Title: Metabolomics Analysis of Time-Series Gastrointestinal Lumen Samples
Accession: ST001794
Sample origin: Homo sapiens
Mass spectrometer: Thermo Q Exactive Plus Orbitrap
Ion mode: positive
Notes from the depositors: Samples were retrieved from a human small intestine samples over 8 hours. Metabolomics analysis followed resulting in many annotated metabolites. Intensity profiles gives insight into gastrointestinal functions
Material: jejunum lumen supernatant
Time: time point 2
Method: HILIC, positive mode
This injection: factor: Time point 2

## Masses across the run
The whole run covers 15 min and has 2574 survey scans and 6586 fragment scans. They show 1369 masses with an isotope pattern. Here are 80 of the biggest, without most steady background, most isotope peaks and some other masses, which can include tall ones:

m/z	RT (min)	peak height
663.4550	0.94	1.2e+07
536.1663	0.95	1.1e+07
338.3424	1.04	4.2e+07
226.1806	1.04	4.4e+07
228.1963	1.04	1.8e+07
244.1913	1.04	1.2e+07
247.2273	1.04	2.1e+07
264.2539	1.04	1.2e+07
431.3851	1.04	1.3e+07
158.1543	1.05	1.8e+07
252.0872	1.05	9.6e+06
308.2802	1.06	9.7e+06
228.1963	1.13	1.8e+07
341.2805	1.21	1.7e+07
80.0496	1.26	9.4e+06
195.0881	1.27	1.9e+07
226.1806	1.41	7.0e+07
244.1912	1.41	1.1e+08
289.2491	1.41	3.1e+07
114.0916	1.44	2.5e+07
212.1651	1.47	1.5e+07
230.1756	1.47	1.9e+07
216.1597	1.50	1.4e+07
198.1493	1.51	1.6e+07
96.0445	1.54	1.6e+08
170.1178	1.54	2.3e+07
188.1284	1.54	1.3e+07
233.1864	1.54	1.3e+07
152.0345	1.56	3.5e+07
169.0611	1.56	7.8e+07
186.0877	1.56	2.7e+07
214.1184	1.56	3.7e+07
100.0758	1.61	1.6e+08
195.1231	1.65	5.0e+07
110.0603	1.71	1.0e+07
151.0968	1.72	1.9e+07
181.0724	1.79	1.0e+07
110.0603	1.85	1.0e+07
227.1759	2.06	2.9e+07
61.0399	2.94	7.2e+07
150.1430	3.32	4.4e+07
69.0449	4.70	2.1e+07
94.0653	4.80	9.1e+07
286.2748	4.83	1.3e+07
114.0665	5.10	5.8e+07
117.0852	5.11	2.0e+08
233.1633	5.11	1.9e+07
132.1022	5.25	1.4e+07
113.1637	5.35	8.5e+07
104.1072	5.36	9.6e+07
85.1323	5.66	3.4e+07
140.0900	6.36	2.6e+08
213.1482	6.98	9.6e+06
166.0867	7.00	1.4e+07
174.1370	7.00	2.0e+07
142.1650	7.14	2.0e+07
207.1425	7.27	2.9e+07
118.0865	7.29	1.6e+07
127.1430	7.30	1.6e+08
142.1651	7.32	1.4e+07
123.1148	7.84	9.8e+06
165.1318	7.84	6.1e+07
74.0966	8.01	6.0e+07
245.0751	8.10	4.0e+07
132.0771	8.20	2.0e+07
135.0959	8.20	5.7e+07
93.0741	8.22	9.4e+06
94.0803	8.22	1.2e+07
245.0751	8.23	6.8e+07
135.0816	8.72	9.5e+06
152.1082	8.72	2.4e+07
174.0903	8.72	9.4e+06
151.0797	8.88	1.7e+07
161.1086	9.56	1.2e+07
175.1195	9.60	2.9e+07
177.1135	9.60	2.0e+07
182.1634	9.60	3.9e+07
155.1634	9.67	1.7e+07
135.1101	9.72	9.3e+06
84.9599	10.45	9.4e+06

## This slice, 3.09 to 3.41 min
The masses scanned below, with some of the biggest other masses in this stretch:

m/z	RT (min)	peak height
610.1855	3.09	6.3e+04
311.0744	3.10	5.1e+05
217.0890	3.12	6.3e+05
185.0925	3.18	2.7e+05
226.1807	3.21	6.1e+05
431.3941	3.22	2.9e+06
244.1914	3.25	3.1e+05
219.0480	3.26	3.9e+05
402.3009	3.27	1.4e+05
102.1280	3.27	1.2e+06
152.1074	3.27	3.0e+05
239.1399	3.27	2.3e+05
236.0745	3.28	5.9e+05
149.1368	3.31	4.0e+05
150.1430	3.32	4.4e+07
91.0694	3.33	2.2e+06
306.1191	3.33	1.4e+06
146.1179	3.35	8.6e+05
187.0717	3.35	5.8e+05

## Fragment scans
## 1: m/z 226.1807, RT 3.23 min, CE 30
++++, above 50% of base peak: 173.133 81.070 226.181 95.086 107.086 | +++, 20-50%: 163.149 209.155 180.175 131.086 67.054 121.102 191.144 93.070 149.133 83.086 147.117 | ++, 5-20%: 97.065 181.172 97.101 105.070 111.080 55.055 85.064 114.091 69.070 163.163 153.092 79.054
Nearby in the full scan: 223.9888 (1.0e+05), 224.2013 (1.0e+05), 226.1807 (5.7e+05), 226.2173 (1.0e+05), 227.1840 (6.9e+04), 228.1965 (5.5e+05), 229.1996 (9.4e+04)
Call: The ion is C13H24NO2+.
Peak formulas, by exact mass: 55.055 C4H7+; 67.054 C5H7+; 69.070 C5H9+; 79.054 C6H7+; 81.070 C6H9+; 83.086 C6H11+; 85.064 C5H9O+; 93.070 C7H9+; 95.086 C7H11+; 97.065 C6H9O+; 97.101 C7H13+; 105.070 C8H9+; 107.086 C8H11+; 111.080 C7H11O+; 114.091 C6H12NO+; 121.102 C9H13+; 131.086 C10H11+; 147.117 C11H15+; 149.133 C11H17+; 153.092 C9H13O2+; 163.149 C12H19+; 173.133 C13H17+; 180.175 C12H22N+; 191.144 C13H19O+; 209.155 C13H21O2+; 226.181 C13H24NO2+ precursor

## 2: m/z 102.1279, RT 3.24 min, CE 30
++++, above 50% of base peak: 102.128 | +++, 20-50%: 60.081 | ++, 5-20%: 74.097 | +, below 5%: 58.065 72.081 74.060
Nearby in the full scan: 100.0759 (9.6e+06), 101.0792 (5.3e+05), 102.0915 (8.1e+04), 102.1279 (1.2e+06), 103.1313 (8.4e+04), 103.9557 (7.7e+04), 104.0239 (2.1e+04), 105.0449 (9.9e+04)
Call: The ion is C6H16N+. Class: Organonitrogen compounds.
Peak formulas, by exact mass: 58.065 C3H8N+; 60.081 C3H10N+; 72.081 C4H10N+; 74.097 C4H12N+; 102.128 C6H16N+ precursor

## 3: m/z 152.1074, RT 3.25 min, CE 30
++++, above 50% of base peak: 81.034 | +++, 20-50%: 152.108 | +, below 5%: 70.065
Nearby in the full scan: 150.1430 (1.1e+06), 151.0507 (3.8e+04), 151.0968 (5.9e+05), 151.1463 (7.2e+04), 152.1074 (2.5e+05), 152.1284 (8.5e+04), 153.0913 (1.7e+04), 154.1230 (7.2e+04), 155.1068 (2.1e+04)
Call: The ion is C9H14NO+.
Peak formulas, by exact mass: 70.065 C4H8N+; 81.034 C5H5O+; 152.108 C9H14NO+ precursor

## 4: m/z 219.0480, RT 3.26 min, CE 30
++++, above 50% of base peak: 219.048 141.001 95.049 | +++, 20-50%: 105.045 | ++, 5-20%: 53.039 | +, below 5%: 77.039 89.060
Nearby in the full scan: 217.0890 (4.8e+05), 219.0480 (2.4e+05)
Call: C12H11O2S+; most likely C12H10O2S as [M+H]+. No structure assigned. Class: Benzene and substituted derivatives.
Candidates for C12H10O2S [M+H]+, with the chance of each: Diphenylsulfone, O=S(=O)(c1ccccc1)c1ccccc1, p=45%; something else, p=55%
Peak formulas, by exact mass: 53.039 C4H5+; 95.049 C6H7O+; 141.001 C6H5O2S+; 219.048 C12H11O2S+ precursor

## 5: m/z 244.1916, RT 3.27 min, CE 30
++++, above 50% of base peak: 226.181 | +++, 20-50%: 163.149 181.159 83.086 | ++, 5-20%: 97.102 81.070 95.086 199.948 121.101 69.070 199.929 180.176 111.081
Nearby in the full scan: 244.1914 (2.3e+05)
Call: C13H26NO3+; most likely C13H25NO3 as [M+H]+. No structure assigned. Class: Fatty Acyls.
Candidates for C13H25NO3 [M+H]+, with the chance of each: 12-formamidododecanoic acid, O=CNCCCCCCCCCCCC(=O)O, p=16%; N-Undecanoylglycine, CCCCCCCCCCC(=O)NCC(=O)O, p=9%; 13-amino-13-oxotridecanoic acid, NC(=O)CCCCCCCCCCCC(=O)O (in silico), p=3%; something else, p=72%
Peak formulas, by exact mass: 69.070 C5H9+; 81.070 C6H9+; 83.086 C6H11+; 95.086 C7H11+; 97.102 C7H13+; 111.081 C7H11O+; 121.101 C9H13+; 163.149 C12H19+; 180.176 C12H22N+; 181.159 C12H21O+; 226.181 C13H24NO2+

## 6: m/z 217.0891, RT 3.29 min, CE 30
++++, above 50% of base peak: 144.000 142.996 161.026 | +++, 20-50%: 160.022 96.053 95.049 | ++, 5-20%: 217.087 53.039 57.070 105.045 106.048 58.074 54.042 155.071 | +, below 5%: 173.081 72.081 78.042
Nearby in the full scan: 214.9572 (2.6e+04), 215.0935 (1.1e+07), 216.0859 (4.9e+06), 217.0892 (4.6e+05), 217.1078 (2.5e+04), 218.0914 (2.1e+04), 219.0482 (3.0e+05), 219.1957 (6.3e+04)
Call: Probably not a sample metabolite as such: magnesium adduct ion, MgC4H16N3O4Na+.

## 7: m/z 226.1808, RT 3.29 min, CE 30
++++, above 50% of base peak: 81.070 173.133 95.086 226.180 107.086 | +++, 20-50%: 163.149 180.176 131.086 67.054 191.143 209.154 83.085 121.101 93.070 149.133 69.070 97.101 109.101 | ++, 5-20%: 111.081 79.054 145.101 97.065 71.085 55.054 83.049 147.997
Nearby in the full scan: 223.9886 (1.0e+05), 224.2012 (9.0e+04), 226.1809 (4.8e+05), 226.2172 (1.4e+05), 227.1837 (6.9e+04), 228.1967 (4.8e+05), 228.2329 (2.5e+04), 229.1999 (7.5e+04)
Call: The ion is C13H24NO2+.
Peak formulas, by exact mass: 55.054 C4H7+; 67.054 C5H7+; 69.070 C5H9+; 71.085 C5H11+; 79.054 C6H7+; 81.070 C6H9+; 83.049 C5H7O+; 83.085 C6H11+; 93.070 C7H9+; 95.086 C7H11+; 97.065 C6H9O+; 97.101 C7H13+; 107.086 C8H11+; 109.101 C8H13+; 111.081 C7H11O+; 121.101 C9H13+; 131.086 C10H11+; 145.101 C11H13+; 149.133 C11H17+; 163.149 C12H19+; 173.133 C13H17+; 180.176 C12H22N+; 191.143 C13H19O+; 209.154 C13H21O2+; 226.180 C13H24NO2+ precursor

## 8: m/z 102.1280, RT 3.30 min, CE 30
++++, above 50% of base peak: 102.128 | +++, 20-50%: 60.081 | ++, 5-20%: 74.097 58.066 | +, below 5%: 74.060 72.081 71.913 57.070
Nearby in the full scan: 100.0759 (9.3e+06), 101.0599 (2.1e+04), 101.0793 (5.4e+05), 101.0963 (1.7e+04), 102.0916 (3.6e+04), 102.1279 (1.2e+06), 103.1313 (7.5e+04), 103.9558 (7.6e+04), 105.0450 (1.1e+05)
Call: The ion is C6H16N+. Class: Organonitrogen compounds.
Peak formulas, by exact mass: 58.066 C3H8N+; 60.081 C3H10N+; 72.081 C4H10N+; 74.097 C4H12N+; 102.128 C6H16N+ precursor

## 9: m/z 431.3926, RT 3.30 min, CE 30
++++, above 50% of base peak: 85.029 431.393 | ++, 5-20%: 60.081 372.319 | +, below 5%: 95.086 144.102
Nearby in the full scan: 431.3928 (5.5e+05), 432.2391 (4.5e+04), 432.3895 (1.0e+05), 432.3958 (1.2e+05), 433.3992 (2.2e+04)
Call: Small ions: 85.029 C4H5O2+, 60.081 C3H10N+. Often a marker: 85.029 (the acylcarnitine marker); isomers are possible.

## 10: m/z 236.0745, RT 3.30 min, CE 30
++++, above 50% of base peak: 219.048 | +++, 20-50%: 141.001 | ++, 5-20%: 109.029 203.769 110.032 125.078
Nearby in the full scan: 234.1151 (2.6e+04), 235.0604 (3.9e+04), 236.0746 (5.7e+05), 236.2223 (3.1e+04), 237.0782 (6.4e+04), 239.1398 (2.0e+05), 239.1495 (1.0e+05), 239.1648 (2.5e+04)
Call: Tentative composition C12H14NO2S+.
Peak formulas, by exact mass: 109.029 C6H5O2+; 141.001 C6H5O2S+; 219.048 C12H11O2S+

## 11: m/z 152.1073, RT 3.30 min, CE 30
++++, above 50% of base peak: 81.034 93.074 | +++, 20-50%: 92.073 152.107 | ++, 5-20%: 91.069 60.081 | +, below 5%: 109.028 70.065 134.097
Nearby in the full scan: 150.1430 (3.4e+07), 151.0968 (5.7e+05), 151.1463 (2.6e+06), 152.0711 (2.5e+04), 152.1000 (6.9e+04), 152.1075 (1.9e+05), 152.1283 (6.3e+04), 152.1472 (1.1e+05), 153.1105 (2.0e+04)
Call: The ion is C9H14NO+. The spectrum may be mixed.

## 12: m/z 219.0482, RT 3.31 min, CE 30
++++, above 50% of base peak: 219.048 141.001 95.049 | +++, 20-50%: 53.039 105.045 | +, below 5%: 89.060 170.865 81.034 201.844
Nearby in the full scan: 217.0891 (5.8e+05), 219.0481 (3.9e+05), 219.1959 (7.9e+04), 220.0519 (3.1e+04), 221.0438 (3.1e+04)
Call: C12H11O2S+; most likely C12H10O2S as [M+H]+. No structure assigned. Class: Benzene and substituted derivatives.
Candidates for C12H10O2S [M+H]+, with the chance of each: Diphenylsulfone, O=S(=O)(c1ccccc1)c1ccccc1, p=45%; something else, p=55%
Peak formulas, by exact mass: 53.039 C4H5+; 95.049 C6H7O+; 141.001 C6H5O2S+; 219.048 C12H11O2S+ precursor

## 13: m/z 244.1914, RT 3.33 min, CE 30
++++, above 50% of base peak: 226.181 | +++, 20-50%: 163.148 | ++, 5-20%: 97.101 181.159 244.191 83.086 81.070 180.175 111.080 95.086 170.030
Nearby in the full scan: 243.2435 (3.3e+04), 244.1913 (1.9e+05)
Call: C13H26NO3+; most likely C13H25NO3 as [M+H]+. No structure assigned. Class: Fatty Acyls.
Candidates for C13H25NO3 [M+H]+, with the chance of each: 12-formamidododecanoic acid, O=CNCCCCCCCCCCCC(=O)O, p=16%; N-Undecanoylglycine, CCCCCCCCCCC(=O)NCC(=O)O, p=9%; 13-amino-13-oxotridecanoic acid, NC(=O)CCCCCCCCCCCC(=O)O (in silico), p=3%; something else, p=72%
Peak formulas, by exact mass: 81.070 C6H9+; 83.086 C6H11+; 95.086 C7H11+; 97.101 C7H13+; 111.080 C7H11O+; 163.148 C12H19+; 180.175 C12H22N+; 181.159 C12H21O+; 226.181 C13H24NO2+; 244.191 C13H26NO3+ precursor

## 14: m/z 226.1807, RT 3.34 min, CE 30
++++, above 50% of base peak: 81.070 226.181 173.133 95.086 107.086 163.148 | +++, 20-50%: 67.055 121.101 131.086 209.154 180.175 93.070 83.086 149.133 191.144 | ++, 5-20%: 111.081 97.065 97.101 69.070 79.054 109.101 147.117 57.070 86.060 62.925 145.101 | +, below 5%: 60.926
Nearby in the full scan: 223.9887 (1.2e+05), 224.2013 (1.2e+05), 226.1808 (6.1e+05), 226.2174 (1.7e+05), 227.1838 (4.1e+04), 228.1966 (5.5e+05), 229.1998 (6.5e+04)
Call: The ion is C13H24NO2+.
Peak formulas, by exact mass: 57.070 C4H9+; 67.055 C5H7+; 69.070 C5H9+; 79.054 C6H7+; 81.070 C6H9+; 83.086 C6H11+; 86.060 C4H8NO+; 93.070 C7H9+; 95.086 C7H11+; 97.065 C6H9O+; 97.101 C7H13+; 107.086 C8H11+; 109.101 C8H13+; 111.081 C7H11O+; 121.101 C9H13+; 131.086 C10H11+; 145.101 C11H13+; 147.117 C11H15+; 149.133 C11H17+; 163.148 C12H19+; 173.133 C13H17+; 180.175 C12H22N+; 191.144 C13H19O+; 209.154 C13H21O2+; 226.181 C13H24NO2+ precursor

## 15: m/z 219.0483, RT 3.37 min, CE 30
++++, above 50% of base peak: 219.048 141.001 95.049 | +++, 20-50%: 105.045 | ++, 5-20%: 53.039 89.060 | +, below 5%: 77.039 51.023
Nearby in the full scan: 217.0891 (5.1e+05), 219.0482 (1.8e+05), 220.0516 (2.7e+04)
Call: C12H11O2S+; most likely C12H10O2S as [M+H]+. No structure assigned. Class: Benzene and substituted derivatives.
Candidates for C12H10O2S [M+H]+, with the chance of each: Diphenylsulfone, O=S(=O)(c1ccccc1)c1ccccc1, p=45%; something else, p=55%
Peak formulas, by exact mass: 53.039 C4H5+; 77.039 C6H5+; 95.049 C6H7O+; 141.001 C6H5O2S+; 219.048 C12H11O2S+ precursor

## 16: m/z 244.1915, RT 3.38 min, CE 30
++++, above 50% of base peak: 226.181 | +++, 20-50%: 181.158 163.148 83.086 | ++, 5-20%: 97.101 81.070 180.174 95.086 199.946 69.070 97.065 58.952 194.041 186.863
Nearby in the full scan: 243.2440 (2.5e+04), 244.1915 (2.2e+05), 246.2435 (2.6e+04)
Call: C13H26NO3+; most likely C13H25NO3 as [M+H]+. No structure assigned. Class: Fatty Acyls.
Candidates for C13H25NO3 [M+H]+, with the chance of each: 12-formamidododecanoic acid, O=CNCCCCCCCCCCCC(=O)O, p=16%; N-Undecanoylglycine, CCCCCCCCCCC(=O)NCC(=O)O, p=9%; 13-amino-13-oxotridecanoic acid, NC(=O)CCCCCCCCCCCC(=O)O (in silico), p=3%; something else, p=72%
Peak formulas, by exact mass: 69.070 C5H9+; 81.070 C6H9+; 83.086 C6H11+; 95.086 C7H11+; 97.065 C6H9O+; 97.101 C7H13+; 163.148 C12H19+; 181.158 C12H21O+; 226.181 C13H24NO2+

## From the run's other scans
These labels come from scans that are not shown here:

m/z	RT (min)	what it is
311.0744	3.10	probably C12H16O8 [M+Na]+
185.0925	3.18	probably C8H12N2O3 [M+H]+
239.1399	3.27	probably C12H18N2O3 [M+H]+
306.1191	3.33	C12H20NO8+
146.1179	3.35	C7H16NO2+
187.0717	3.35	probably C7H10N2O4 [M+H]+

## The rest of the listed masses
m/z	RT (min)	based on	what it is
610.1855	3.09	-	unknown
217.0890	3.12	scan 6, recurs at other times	probably a magnesium adduct ion (perhaps background, or a peak's tail)
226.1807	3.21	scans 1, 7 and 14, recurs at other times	C13H24NO2+ (perhaps background, or a peak's tail)
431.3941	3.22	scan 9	unknown
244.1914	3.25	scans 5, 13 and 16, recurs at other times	probably C13H25NO3 [M+H]+ (perhaps background, or a peak's tail)
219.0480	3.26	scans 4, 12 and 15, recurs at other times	probably C12H10O2S [M+H]+ (perhaps background, or a peak's tail)
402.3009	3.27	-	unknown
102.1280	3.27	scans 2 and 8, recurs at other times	C6H16N+ (perhaps background, or a peak's tail)
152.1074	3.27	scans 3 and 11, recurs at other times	C9H14NO+ (perhaps background, or a peak's tail)
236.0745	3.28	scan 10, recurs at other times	tentatively C12H14NO2S+ (perhaps background, or a peak's tail)
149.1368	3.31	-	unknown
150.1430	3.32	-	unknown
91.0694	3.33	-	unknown